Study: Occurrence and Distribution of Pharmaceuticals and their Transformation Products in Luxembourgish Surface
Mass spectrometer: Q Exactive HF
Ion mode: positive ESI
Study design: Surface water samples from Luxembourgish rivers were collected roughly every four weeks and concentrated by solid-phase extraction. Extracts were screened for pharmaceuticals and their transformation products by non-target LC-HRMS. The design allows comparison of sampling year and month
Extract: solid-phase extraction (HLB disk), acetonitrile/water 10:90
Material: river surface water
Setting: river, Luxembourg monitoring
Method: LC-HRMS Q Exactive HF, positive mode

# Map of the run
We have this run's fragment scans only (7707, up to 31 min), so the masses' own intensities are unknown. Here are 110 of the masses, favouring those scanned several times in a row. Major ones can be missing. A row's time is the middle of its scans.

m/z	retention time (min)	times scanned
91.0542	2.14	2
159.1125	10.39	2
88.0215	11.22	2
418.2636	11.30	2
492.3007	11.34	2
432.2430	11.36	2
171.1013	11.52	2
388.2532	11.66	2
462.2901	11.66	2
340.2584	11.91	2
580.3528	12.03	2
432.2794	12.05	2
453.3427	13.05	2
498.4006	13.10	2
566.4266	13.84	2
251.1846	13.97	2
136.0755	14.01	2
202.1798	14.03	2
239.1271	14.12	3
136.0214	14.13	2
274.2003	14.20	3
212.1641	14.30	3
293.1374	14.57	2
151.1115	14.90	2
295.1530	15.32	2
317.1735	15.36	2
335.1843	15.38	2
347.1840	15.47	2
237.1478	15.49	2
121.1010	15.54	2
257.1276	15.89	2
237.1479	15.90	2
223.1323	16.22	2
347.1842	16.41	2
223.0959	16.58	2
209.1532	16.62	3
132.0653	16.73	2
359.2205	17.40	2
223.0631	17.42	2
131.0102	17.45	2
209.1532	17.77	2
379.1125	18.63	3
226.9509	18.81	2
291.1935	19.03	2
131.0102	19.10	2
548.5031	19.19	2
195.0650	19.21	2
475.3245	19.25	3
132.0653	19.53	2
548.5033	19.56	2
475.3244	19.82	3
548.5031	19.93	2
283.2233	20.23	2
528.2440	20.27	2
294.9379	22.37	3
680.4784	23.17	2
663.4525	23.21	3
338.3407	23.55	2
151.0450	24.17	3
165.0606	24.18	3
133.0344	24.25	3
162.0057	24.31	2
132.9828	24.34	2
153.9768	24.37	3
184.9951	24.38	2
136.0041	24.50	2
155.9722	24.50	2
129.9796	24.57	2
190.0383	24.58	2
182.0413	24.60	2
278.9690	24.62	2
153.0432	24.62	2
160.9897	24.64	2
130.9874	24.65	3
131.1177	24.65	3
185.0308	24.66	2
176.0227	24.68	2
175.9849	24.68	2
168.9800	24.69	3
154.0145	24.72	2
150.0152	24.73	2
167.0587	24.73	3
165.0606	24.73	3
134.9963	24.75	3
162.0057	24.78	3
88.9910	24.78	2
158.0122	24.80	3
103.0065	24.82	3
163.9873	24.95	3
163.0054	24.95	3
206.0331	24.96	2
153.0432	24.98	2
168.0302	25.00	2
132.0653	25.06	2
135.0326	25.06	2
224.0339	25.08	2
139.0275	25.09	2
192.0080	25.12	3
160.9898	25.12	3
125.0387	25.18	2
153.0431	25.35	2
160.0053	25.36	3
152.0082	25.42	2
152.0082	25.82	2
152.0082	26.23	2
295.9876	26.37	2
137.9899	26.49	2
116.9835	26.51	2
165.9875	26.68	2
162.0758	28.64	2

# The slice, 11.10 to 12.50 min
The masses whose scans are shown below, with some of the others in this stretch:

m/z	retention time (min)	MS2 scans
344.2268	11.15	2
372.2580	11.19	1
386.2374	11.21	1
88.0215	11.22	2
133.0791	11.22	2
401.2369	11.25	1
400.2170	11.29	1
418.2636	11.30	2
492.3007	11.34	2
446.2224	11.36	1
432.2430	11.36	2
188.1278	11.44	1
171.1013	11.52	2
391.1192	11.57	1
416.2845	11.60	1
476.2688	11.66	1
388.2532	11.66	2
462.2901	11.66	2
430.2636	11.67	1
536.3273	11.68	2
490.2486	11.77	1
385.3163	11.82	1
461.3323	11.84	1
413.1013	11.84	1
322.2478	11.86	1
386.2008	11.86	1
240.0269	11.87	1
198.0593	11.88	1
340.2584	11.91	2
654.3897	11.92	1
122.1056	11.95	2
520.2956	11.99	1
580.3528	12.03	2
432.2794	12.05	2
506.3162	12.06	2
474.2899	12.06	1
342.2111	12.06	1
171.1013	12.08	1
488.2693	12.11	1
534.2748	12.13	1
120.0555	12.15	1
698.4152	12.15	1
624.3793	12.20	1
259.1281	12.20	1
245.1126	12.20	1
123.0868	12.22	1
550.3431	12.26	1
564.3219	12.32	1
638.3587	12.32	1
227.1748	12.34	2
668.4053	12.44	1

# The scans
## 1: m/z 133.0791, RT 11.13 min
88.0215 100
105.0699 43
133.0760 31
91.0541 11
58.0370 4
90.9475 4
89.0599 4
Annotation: Best ion formula, uncertain: C5H13N2S+. This spectrum alone may not be enough to confirm it. Confidence 0.84.
Assigned peaks: 88.0215 C3H6NS+ (C2H7N lost)
Possible structures for C5H12N2S [M+H]+ (probability): 52% Tetramethylthiourea, CN(C)C(=S)N(C)C; 48% other

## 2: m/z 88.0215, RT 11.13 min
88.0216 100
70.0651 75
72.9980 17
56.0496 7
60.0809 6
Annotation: Best ion formula, uncertain: C3H6NS+. A better scan would help confirm this.

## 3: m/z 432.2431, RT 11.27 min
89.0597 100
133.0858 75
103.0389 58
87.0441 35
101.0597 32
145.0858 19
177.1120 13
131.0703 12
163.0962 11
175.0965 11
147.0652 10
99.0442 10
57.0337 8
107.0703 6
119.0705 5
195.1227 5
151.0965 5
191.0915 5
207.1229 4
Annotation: Best ion formula, uncertain: C17H38NO11+. Confidence 0.69.
Assigned peaks: 57.0337 C3H5O+; 87.0441 C4H7O2+; 89.0597 C4H9O2+; 99.0442 C5H7O2+; 101.0597 C5H9O2+; 103.0389 C4H7O3+; 107.0703 C4H11O3+; 119.0705 C5H11O3+; 131.0703 C6H11O3+; 133.0858 C6H13O3+; 145.0858 C7H13O3+; 147.0652 C6H11O4+; 151.0965 C6H15O4+; 163.0962 C7H15O4+; 175.0965 C8H15O4+; 177.1120 C8H17O4+; 191.0915 C8H15O5+; 195.1227 C8H19O5+; 207.1229 C9H19O5+
Possible structures for C17H34O11 [M+NH4]+ (probability): 49% O=C(O)OCCOCCOCCOCCOCCOCCOCCOCCO; 51% other

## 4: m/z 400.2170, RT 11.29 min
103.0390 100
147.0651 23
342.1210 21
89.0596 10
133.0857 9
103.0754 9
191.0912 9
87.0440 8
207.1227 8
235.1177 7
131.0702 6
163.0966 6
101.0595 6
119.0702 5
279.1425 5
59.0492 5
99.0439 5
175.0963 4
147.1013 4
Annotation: Best ion formula, uncertain: C16H34NO10+. Confidence 0.68.
Assigned peaks: 59.0492 C3H7O+; 87.0440 C4H7O2+; 89.0596 C4H9O2+; 99.0439 C5H7O2+; 101.0595 C5H9O2+; 103.0390 C4H7O3+; 103.0754 C5H11O2+; 119.0702 C5H11O3+; 131.0702 C6H11O3+; 133.0857 C6H13O3+; 147.0651 C6H11O4+; 147.1013 C7H15O3+; 163.0966 C7H15O4+; 175.0963 C8H15O4+; 191.0912 C8H15O5+; 207.1227 C9H19O5+ (C7H15NO5 lost); 235.1177 C10H19O6+ (C6H15NO4 lost); 279.1425 C12H23O7+ (C4H11NO3 lost)

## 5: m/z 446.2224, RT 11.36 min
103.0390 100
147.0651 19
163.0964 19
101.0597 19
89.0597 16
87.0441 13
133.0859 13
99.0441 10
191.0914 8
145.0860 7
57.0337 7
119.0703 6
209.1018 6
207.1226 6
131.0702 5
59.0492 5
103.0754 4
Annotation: Best ion formula, uncertain: C17H36NO12+. Confidence 0.68.
Assigned peaks: 57.0337 C3H5O+; 59.0492 C3H7O+; 87.0441 C4H7O2+; 89.0597 C4H9O2+; 99.0441 C5H7O2+; 101.0597 C5H9O2+; 103.0390 C4H7O3+; 103.0754 C5H11O2+; 119.0703 C5H11O3+; 131.0702 C6H11O3+; 133.0859 C6H13O3+; 145.0860 C7H13O3+; 147.0651 C6H11O4+; 163.0964 C7H15O4+; 191.0914 C8H15O5+; 207.1226 C9H19O5+; 209.1018 C8H17O6+

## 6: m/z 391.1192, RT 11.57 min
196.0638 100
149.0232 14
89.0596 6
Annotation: Possibly a dimer of the ion at 196.0638. Small ions: 89.0596 C4H9O2+. Tentative formulas, best first: C14H24N4O5PS+, score 0.16. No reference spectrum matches.

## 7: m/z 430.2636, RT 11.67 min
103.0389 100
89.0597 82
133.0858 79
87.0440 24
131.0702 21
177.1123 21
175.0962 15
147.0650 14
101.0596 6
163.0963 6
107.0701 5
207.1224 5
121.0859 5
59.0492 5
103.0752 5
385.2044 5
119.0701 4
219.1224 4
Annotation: Tentatively CCOC(=O)COCCOCCOCCOCCOCCOCCOCCO (C18H36O10, [M+NH4]+). Confidence 0.69. Likely class: Carboxylic acids and derivatives.
Assigned peaks: 59.0492 C3H7O+; 87.0440 C4H7O2+; 89.0597 C4H9O2+; 101.0596 C5H9O2+; 103.0389 C4H7O3+; 103.0752 C5H11O2+; 107.0701 C4H11O3+; 119.0701 C5H11O3+; 121.0859 C5H13O3+; 131.0702 C6H11O3+; 133.0858 C6H13O3+; 147.0650 C6H11O4+; 163.0963 C7H15O4+; 175.0962 C8H15O4+; 177.1123 C8H17O4+; 207.1224 C9H19O5+; 219.1224 C10H19O5+
Possible structures for C18H36O10 [M+NH4]+ (probability): 69% CCOC(=O)COCCOCCOCCOCCOCCOCCOCCO; 5% COC(=O)CCOCCOCCOCCOCCOCCOCCOCCO; 26% other

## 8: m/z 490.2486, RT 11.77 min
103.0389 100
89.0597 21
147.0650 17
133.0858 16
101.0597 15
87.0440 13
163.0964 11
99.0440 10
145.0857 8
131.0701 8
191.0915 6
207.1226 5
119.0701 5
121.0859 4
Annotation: Ion C19H40NO13+, likely [M+NH4]+ of C19H36O13; structure open. Confidence 0.74.
Assigned peaks: 87.0440 C4H7O2+; 89.0597 C4H9O2+; 99.0440 C5H7O2+; 101.0597 C5H9O2+; 103.0389 C4H7O3+; 119.0701 C5H11O3+; 121.0859 C5H13O3+; 131.0701 C6H11O3+; 133.0858 C6H13O3+; 145.0857 C7H13O3+; 147.0650 C6H11O4+; 163.0964 C7H15O4+; 191.0915 C8H15O5+; 207.1226 C9H19O5+

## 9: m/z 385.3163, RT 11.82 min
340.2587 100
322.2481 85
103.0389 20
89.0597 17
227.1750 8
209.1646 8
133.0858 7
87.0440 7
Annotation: Mass differences fit C2H7N to 340.2587. Tentative formulas, best first: C20H41N4O3+, score 0.52. Top candidate: [M+H]+ of C20H40N4O3. Assuming C20H41N4O3+: assigned ions: 340.2587 C18H34N3O3+, 322.2481 C18H32N3O2+, 227.1750 C12H23N2O2+, 209.1646 C12H21N2O+, 103.0389 C4H7O3+, 87.0440 C4H7O2+. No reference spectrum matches.

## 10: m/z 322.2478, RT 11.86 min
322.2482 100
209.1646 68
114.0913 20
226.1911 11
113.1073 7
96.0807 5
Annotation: Best ion formula, uncertain: C18H32N3O2+. Confidence 0.83.
Assigned peaks: 96.0807 C6H10N+; 113.1073 C6H13N2+; 114.0913 C6H12NO+; 209.1646 C12H21N2O+ (C6H11NO lost); 226.1911 C12H24N3O+ (C6H8O lost); 322.2482 C18H32N3O2+ precursor

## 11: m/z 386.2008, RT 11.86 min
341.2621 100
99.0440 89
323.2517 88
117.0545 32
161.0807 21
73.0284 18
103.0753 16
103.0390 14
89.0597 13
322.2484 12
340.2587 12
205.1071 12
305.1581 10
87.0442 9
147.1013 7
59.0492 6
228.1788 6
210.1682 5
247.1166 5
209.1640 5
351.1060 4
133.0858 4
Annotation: Ion C15H32NO10+, likely [M+NH4]+ of C15H28O10; structure open. A better scan would help confirm this. Confidence 0.81.
Assigned peaks: 59.0492 C3H7O+; 73.0284 C3H5O2+; 87.0442 C4H7O2+; 89.0597 C4H9O2+; 99.0440 C5H7O2+; 103.0390 C4H7O3+; 103.0753 C5H11O2+; 117.0545 C5H9O3+; 133.0858 C6H13O3+; 147.1013 C7H15O3+; 161.0807 C7H13O4+; 205.1071 C9H17O5+ (C6H15NO5 lost); 305.1581 C14H25O7+

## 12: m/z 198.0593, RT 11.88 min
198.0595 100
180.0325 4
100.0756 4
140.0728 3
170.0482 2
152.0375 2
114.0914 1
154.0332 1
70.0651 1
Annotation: Best ion formula, uncertain: C6H13FNO3S+.

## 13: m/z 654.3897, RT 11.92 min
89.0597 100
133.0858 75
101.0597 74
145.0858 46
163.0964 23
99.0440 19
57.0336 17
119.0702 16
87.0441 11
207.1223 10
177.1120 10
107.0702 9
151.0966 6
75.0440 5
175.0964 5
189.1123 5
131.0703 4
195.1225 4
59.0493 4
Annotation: Small ions: 151.0966 C6H15O4+, 145.0858 C7H13O3+, 133.0858 C6H13O3+, 119.0702 C5H11O3+, 107.0702 C4H11O3+, 101.0597 C5H9O2+, 99.0440 C5H7O2+, 89.0597 C4H9O2+, 87.0441 C4H7O2+, 57.0336 C3H5O+. Formula: undetermined. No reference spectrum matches.

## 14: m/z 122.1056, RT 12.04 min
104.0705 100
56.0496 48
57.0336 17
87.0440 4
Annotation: Formula: undetermined. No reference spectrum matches.

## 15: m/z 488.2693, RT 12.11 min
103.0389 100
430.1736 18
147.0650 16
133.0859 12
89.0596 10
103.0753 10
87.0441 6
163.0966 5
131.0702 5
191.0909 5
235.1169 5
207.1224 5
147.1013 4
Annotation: Ion C20H42NO12+, likely [M+NH4]+ of C20H38O12; structure open. Confidence 0.89. Likely class: Carboxylic acids and derivatives.
Assigned peaks: 87.0441 C4H7O2+; 89.0596 C4H9O2+; 103.0389 C4H7O3+; 103.0753 C5H11O2+; 131.0702 C6H11O3+; 133.0859 C6H13O3+; 147.0650 C6H11O4+; 147.1013 C7H15O3+; 163.0966 C7H15O4+; 191.0909 C8H15O5+; 207.1224 C9H19O5+; 235.1169 C10H19O6+
Possible structures for C20H38O12 [M+NH4]+ (probability): 15% CCOC(=O)COCCOCCOCCOCCOCCOCCOCCOCC(=O)O (in silico); 13% COC(=O)CCOCCOCCOCCOCCOCCOCCOCCOCC(=O)O; 4% COC(=O)COCCOCCOCCOCCOCCOCCOCCOCC(=O)OC; 3% CC(=O)OCCOCCOCCOCCOCCOCCOCCOCCOCC(=O)O; 65% other

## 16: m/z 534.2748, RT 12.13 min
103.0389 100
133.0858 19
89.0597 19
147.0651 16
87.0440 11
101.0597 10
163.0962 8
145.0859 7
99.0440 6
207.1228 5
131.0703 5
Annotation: Small ions: 145.0859 C7H13O3+, 133.0858 C6H13O3+, 103.0389 C4H7O3+, 101.0597 C5H9O2+, 99.0440 C5H7O2+, 89.0597 C4H9O2+, 87.0440 C4H7O2+. Tentative formulas, best first: C21H44NO14+, score 0.46. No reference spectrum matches.

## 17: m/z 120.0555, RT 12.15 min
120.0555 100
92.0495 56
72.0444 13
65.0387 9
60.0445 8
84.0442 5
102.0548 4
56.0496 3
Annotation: Ion formula C6H6N3+; adduct and structure open.

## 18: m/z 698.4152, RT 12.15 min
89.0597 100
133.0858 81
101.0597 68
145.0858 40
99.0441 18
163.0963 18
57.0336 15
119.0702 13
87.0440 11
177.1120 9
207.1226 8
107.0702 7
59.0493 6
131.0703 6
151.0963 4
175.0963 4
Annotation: Small ions: 145.0858 C7H13O3+, 133.0858 C6H13O3+, 131.0703 C6H11O3+, 119.0702 C5H11O3+, 107.0702 C4H11O3+, 101.0597 C5H9O2+, 99.0441 C5H7O2+, 89.0597 C4H9O2+, 87.0440 C4H7O2+, 59.0493 C3H7O+, 57.0336 C3H5O+. Formula: undetermined. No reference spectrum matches.

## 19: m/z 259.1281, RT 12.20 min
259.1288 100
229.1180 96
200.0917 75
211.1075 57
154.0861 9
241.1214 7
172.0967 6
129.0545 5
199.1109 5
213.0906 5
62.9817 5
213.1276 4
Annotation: Best ion formula, uncertain: C11H19N2O5+. A better scan would help confirm this. Confidence 0.78.
Assigned peaks: 129.0545 C6H9O3+ (C5H10N2O2 lost); 154.0861 C8H12NO2+ (C3H7NO3 lost); 172.0967 C8H14NO3+ (C3H5NO2 lost); 200.0917 C9H14NO4+ (C2H5NO lost); 211.1075 C10H15N2O3+ (CH4O2 lost); 229.1180 C10H17N2O4+ (CH2O lost); 259.1288 C11H19N2O5+ precursor

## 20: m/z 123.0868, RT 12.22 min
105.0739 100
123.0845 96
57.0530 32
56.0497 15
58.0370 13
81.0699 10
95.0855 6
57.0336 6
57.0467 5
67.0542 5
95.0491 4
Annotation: Formula: undetermined. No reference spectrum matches.

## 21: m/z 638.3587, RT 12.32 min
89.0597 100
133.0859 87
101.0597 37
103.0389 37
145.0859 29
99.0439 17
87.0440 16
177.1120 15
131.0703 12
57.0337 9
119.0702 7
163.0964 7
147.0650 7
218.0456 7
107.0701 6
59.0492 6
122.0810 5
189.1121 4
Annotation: Small ions: 145.0859 C7H13O3+, 133.0859 C6H13O3+, 131.0703 C6H11O3+, 122.0810 C4H12NO3+, 119.0702 C5H11O3+, 107.0701 C4H11O3+, 103.0389 C4H7O3+, 101.0597 C5H9O2+, 99.0439 C5H7O2+, 89.0597 C4H9O2+, 87.0440 C4H7O2+, 59.0492 C3H7O+, 57.0337 C3H5O+. Tentative formulas, best first: C26H56NO16+, score 0.23. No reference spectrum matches.

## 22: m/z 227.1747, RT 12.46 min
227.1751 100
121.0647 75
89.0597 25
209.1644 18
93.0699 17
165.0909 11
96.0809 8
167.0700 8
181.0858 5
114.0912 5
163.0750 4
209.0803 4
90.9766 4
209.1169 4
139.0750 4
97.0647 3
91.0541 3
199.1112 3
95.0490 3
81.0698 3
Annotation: Best ion formula, uncertain: C12H23N2O2+. This spectrum alone may not be enough to confirm it. Confidence 0.69.
Assigned peaks: 81.0698 C6H9+ (C6H14N2O2 lost); 91.0541 C7H7+; 93.0699 C7H9+ (C5H14N2O2 lost); 95.0490 C6H7O+ (C6H16N2O lost); 96.0809 C6H10N+ (C6H13NO2 lost); 97.0647 C6H9O+ (C6H14N2O lost); 114.0912 C6H12NO+ (C6H11NO lost); 121.0647 C8H9O+; 139.0750 C8H11O2+ (C4H12N2 lost); 209.1644 C12H21N2O+ (H2O lost); 227.1751 C12H23N2O2+ precursor

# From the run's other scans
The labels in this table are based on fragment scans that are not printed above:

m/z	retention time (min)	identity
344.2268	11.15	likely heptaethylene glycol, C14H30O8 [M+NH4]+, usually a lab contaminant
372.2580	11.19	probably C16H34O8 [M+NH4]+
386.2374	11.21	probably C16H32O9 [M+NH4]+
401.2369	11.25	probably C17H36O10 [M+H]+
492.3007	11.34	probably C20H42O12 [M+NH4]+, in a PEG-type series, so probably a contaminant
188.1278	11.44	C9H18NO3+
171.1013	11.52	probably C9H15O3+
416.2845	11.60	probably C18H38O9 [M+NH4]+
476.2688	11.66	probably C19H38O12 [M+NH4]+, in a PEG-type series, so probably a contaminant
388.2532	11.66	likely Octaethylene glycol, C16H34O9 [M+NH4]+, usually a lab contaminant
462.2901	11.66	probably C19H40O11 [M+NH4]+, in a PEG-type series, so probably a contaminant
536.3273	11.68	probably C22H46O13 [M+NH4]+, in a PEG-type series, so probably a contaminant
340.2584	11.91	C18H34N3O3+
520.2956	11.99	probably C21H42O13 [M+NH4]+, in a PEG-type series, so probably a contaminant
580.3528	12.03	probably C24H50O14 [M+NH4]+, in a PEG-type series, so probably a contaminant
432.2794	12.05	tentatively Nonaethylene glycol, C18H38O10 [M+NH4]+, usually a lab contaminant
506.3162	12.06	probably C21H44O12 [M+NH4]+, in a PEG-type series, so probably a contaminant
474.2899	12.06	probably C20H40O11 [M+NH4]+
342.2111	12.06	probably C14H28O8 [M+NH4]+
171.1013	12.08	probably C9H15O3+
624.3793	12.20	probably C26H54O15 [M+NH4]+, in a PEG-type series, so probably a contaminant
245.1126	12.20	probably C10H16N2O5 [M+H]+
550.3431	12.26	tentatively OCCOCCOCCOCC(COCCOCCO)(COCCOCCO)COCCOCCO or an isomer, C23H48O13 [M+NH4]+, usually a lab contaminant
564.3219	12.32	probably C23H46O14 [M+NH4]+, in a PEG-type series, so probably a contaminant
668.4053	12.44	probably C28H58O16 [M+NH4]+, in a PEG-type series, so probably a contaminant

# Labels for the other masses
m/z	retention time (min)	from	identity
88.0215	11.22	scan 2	tentatively C3H6NS+
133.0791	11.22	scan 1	tentatively C5H13N2S+
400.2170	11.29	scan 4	tentatively C16H34NO10+
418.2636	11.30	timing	probably [M+NH4]+ of the molecule that gives 401.2369 (C17H36O10)
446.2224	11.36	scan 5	tentatively C17H36NO12+
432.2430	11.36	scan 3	tentatively C17H38NO11+, in a PEG-type series, so probably a contaminant
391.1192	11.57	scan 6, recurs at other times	no label (perhaps background, or a peak's tail)
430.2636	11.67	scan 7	tentatively CCOC(=O)COCCOCCOCCOCCOCCOCCOCCO, C18H36O10 [M+NH4]+, usually a lab contaminant
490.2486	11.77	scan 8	probably C19H36O13 [M+NH4]+
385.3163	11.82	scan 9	no label
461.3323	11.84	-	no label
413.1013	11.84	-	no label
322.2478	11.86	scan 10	tentatively C18H32N3O2+
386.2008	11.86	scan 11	probably C15H28O10 [M+NH4]+
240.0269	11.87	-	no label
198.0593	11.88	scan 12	tentatively C6H13FNO3S+
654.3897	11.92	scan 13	no label
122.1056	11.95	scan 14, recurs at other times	no label (perhaps background, or a peak's tail)
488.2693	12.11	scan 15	probably C20H38O12 [M+NH4]+
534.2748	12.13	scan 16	no label
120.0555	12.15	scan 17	probably C6H6N3+
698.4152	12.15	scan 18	no label
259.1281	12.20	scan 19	tentatively C11H19N2O5+
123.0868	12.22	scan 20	no label
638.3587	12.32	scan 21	no label
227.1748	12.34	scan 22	tentatively C12H23N2O2+

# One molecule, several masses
- At 11.25 min, 2 masses probably come from one molecule, C17H36O10: 401.2369 [M+H]+ and 418.2636 [M+NH4]+.